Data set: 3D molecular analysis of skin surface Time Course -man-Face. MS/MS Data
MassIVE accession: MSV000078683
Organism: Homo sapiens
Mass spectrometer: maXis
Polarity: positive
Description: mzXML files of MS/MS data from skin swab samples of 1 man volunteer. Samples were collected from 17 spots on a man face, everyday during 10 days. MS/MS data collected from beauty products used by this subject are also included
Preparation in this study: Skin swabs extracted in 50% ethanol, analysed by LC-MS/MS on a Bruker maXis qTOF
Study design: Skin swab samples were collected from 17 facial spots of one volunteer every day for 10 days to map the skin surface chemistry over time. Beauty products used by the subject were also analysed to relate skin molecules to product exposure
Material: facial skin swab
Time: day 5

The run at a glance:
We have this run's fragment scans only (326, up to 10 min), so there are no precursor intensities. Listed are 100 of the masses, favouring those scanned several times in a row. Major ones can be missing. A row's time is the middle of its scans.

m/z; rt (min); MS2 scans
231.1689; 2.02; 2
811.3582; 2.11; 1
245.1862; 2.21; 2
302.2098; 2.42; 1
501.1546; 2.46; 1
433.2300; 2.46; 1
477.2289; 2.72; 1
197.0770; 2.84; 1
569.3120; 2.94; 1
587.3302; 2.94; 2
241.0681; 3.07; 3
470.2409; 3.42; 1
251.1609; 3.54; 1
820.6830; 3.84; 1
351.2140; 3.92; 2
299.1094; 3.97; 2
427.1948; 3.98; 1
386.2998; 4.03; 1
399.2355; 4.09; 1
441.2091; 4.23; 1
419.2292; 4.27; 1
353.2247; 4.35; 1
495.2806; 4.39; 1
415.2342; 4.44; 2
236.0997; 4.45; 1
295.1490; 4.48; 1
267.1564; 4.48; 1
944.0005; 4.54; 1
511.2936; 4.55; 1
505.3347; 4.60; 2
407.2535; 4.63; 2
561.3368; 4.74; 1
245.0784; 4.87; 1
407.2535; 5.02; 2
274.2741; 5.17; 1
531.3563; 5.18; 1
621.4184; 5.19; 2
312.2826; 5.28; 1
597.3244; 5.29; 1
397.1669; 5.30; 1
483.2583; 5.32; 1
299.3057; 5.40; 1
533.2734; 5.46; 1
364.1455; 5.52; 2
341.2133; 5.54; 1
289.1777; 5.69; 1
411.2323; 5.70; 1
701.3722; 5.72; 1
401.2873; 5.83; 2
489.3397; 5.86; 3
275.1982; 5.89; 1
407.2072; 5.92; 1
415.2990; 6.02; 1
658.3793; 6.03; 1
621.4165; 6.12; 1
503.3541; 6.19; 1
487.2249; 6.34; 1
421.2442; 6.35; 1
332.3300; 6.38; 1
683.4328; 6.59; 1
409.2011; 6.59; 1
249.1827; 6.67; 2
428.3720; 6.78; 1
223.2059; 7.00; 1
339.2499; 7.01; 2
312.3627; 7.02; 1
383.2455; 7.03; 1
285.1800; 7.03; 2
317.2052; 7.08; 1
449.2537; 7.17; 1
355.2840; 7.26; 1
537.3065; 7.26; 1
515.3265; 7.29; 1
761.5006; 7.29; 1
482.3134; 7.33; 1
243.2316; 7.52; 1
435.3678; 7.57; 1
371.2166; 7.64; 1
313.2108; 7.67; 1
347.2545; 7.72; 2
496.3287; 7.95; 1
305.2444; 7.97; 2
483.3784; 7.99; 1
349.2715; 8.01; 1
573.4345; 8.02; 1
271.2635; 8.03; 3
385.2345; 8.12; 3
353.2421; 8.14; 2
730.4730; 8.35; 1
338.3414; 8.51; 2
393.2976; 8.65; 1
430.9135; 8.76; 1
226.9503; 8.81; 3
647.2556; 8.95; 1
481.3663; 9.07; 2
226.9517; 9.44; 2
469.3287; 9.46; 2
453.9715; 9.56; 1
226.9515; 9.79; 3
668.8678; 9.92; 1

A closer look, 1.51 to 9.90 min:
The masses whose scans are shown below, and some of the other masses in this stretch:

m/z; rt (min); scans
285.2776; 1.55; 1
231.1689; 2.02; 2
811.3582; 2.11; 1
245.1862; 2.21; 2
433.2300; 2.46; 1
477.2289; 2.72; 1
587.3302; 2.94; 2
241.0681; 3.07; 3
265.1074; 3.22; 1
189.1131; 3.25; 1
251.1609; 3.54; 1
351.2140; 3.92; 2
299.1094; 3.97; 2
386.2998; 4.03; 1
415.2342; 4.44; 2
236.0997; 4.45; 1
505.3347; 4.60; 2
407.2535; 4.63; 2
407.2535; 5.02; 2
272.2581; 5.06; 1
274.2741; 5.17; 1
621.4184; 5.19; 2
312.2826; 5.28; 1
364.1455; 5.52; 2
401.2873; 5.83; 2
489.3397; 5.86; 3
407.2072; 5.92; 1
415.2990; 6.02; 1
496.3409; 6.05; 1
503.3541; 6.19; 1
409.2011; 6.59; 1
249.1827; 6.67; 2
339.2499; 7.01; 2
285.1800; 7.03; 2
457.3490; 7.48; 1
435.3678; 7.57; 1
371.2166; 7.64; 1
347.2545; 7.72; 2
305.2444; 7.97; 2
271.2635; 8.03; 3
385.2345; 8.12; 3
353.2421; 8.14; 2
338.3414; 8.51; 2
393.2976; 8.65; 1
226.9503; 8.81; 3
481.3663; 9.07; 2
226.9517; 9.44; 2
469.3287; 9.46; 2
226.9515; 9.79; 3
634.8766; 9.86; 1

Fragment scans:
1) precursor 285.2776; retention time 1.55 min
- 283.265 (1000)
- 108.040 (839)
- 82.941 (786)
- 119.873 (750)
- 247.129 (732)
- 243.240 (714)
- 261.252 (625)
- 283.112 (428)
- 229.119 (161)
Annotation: Tentative composition C18H37O2+. This scan alone may not settle the call. Much of the strong signal is not assigned to this ion.

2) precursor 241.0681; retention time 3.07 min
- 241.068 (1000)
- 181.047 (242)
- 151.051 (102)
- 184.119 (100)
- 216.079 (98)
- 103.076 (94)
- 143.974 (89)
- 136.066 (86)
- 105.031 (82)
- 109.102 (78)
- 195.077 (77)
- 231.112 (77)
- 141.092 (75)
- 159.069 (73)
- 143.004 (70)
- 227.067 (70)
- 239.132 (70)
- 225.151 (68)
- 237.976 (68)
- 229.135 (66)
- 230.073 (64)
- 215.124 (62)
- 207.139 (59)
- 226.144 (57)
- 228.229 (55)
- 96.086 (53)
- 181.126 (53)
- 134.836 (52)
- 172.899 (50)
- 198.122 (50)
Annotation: Tentative composition C9H14NaO6+. This scan alone may not settle the call.

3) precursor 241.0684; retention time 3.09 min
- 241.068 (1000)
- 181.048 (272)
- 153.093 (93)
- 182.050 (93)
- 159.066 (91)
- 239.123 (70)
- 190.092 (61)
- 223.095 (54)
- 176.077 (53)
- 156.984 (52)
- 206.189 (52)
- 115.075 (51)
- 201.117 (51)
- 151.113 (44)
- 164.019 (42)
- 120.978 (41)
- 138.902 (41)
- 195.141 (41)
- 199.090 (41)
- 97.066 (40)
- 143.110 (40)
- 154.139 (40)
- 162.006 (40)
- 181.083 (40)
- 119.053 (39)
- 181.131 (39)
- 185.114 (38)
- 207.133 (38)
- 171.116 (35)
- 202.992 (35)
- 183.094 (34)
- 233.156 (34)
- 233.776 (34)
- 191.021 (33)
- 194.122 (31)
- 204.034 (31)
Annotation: Tentative composition C9H14NaO6+. This scan alone may not settle the call.

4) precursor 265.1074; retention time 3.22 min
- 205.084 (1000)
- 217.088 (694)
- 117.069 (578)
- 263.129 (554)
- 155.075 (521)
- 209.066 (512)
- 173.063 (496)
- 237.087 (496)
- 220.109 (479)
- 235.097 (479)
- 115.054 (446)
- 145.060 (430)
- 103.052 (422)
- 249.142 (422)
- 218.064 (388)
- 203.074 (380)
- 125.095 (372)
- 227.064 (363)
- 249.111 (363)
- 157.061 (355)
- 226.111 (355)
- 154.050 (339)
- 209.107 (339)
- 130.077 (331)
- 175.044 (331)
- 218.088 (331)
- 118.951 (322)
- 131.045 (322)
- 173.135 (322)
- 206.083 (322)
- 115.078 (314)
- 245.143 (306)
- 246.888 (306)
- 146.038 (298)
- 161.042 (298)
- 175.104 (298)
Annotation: Tentative composition C14H17O5+. Much of the strong signal is not assigned to this ion.

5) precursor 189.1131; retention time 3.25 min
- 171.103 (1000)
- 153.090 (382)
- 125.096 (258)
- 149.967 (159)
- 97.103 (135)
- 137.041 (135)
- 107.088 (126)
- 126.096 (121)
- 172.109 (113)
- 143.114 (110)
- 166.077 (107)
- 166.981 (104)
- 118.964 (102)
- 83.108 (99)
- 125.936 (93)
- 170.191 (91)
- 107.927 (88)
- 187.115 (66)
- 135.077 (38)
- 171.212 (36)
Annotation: C9H17O4+; most likely C9H16O4 as [M+H]+. No structure assigned. Estimated probability 0.91.
Candidates for C9H16O4 [M+H]+, with the chance of each: Azelaic acid, O=C(O)CCCCCCCC(=O)O: 43%; something else: 57%
Fragment ions: 171.103 = C9H15O3+; 153.090 = C9H13O2+; 125.096 = C8H13O+

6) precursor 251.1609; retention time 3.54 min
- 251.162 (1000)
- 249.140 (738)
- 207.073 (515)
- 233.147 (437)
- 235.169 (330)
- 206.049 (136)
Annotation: Tentative composition C13H24NaO3+.

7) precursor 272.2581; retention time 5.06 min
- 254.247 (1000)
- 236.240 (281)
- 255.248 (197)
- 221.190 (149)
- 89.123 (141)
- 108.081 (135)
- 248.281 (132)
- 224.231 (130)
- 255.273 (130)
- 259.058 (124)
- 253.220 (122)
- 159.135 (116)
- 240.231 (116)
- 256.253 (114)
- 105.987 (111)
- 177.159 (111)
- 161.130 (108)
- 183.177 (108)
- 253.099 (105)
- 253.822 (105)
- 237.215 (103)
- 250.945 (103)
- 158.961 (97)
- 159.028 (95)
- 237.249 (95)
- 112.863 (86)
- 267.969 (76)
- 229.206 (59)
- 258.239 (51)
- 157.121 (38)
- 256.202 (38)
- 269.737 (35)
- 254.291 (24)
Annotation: Ion formula C16H34NO2+; adduct and structure open. Much of the strong signal is not assigned to this ion.

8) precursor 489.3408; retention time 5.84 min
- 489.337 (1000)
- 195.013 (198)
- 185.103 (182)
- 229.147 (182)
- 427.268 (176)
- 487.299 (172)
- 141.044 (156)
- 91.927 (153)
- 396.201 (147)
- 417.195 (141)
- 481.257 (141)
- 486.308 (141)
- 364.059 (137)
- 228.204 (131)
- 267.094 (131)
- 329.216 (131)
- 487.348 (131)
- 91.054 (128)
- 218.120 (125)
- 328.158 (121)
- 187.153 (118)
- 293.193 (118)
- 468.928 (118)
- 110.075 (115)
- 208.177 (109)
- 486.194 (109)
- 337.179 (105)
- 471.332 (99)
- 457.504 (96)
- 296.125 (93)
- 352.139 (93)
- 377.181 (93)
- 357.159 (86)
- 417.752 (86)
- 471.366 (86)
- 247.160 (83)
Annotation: Tentative composition C26H49O8+. Another ion of the same compound would help confirm this. Much of the strong signal is not assigned to this ion.

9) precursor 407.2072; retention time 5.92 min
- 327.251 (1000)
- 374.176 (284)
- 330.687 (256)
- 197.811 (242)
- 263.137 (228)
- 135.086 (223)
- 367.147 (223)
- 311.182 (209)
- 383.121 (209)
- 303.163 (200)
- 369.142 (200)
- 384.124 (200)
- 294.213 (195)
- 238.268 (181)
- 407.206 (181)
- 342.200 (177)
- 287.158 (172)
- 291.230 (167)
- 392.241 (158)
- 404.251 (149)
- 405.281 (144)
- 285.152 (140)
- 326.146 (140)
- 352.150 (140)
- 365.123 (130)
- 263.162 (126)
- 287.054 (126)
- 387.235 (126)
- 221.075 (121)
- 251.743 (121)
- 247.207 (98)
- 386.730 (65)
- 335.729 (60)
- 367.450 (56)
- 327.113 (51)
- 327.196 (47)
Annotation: Tentative composition C17H36NaO7S+. This scan alone may not settle the call.

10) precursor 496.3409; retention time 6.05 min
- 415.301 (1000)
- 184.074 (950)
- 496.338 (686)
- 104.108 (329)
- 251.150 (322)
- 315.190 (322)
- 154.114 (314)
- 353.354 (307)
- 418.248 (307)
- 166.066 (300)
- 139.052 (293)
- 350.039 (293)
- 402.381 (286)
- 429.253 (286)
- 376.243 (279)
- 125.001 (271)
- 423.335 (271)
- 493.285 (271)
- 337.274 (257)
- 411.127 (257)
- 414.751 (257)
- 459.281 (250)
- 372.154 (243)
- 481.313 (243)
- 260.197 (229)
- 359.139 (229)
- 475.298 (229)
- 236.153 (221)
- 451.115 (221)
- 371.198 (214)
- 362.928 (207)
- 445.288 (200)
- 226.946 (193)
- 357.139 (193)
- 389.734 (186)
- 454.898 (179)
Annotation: Tentative composition C24H51NO7P+.

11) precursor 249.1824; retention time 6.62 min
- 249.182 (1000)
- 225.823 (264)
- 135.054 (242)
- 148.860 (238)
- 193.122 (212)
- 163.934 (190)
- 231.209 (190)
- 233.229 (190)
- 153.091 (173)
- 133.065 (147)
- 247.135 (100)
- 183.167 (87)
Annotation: Ion formula C14H26NaO2+; adduct and structure open. Another ion of the same compound would help confirm this.

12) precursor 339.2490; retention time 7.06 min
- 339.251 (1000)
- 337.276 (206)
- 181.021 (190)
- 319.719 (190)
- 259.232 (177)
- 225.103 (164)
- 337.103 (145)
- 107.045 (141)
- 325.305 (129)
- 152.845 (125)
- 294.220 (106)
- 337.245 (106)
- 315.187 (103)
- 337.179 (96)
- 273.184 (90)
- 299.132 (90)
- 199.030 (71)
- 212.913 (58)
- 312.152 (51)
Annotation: Tentative composition C18H36NaO4+. Another ion of the same compound would help confirm this.

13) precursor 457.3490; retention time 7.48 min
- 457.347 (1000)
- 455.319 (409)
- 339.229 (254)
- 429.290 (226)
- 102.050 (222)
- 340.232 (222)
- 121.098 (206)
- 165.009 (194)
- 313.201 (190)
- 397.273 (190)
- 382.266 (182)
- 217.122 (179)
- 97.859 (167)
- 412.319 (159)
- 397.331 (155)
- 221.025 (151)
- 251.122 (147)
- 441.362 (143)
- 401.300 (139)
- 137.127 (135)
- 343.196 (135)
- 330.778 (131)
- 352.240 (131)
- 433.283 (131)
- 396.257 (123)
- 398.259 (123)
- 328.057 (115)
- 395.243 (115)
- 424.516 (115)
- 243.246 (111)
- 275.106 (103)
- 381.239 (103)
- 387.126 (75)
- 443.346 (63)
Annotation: Tentative composition C24H50NaO6+. Another ion of the same compound would help confirm this. Much of the strong signal is not assigned to this ion.

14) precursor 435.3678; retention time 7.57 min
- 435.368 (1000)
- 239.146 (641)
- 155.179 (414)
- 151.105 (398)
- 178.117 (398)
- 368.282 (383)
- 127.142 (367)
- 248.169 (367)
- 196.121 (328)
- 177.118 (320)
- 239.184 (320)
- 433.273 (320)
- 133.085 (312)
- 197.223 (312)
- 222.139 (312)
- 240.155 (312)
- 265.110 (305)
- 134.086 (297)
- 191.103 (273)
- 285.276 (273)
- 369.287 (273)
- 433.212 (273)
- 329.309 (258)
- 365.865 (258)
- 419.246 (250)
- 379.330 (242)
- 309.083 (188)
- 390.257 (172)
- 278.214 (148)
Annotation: Tentative composition C24H51O6+. This scan alone may not settle the call. Much of the strong signal is not assigned to this ion.

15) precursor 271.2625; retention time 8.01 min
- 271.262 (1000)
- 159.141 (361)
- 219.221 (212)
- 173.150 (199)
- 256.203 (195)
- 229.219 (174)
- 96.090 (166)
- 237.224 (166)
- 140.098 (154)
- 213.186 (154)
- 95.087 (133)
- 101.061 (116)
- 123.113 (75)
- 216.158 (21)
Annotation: Tentative composition C17H35O2+. This scan alone may not settle the call.

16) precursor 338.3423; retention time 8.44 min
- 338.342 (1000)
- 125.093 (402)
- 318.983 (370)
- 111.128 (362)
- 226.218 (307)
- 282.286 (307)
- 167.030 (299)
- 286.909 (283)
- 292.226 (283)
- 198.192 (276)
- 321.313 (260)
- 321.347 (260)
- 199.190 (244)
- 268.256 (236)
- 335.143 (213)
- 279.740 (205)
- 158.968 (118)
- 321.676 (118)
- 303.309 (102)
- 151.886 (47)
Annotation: Tentative composition C22H44NO+. This scan alone may not settle the call. Much of the strong signal is not assigned to this ion.

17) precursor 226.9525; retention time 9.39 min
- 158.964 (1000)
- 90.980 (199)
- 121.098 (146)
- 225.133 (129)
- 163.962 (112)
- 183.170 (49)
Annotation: Reads as salt cluster ion. Estimated probability 0.65.

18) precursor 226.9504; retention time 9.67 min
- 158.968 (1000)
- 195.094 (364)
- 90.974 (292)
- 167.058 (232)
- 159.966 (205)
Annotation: Reads as salt cluster ion. Estimated probability 0.65.

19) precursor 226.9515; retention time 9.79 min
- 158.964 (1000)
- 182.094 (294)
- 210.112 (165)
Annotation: Reads as salt cluster ion. This scan alone may not settle the call. Estimated probability 0.94.

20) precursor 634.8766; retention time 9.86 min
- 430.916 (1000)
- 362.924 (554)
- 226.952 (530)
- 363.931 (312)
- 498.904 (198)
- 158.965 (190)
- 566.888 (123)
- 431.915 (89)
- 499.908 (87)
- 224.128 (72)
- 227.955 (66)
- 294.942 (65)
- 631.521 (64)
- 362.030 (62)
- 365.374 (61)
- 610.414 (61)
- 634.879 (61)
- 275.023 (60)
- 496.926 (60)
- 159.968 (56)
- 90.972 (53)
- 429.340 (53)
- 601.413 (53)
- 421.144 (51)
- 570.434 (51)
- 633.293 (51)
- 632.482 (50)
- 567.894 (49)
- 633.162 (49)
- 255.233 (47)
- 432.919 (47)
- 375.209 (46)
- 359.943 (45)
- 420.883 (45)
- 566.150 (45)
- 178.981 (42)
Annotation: Reads as salt cluster ion. Estimated probability 0.80.

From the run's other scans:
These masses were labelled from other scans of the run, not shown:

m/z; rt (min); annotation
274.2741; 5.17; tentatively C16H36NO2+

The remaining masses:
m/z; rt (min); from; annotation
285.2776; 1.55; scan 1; tentatively C18H37O2+ (the spectrum may be mixed)
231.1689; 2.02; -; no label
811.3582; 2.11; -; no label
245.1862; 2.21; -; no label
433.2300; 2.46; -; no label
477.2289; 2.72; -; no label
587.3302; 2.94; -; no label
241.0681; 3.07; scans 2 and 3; tentatively C9H14NaO6+
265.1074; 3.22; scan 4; tentatively C14H17O5+ (the spectrum may be mixed)
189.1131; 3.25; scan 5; probably C9H16O4 [M+H]+
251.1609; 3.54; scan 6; tentatively C13H24NaO3+
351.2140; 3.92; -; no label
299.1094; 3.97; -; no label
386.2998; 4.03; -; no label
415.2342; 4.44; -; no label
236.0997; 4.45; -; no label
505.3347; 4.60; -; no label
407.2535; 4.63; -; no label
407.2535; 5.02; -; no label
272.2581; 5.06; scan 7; probably C16H34NO2+ (the spectrum may be mixed)
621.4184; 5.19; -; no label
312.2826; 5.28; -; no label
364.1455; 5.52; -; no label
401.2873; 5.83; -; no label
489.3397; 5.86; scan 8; tentatively C26H49O8+ (the spectrum may be mixed)
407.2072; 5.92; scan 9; tentatively C17H36NaO7S+
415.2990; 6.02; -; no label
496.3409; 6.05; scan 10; tentatively C24H51NO7P+
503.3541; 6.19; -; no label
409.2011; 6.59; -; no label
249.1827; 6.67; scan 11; probably C14H26NaO2+
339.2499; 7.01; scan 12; tentatively C18H36NaO4+
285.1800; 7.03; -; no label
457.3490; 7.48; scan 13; tentatively C24H50NaO6+ (the spectrum may be mixed)
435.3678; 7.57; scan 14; tentatively C24H51O6+ (the spectrum may be mixed)
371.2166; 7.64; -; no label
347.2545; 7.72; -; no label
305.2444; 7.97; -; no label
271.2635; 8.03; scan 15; tentatively C17H35O2+
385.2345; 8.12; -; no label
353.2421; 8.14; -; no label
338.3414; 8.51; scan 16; tentatively C22H44NO+ (the spectrum may be mixed)
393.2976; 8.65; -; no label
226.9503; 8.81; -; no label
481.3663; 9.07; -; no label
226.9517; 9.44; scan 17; probably a salt cluster ion
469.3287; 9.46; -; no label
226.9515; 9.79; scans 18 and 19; probably a salt cluster ion
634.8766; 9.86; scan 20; probably a salt cluster ion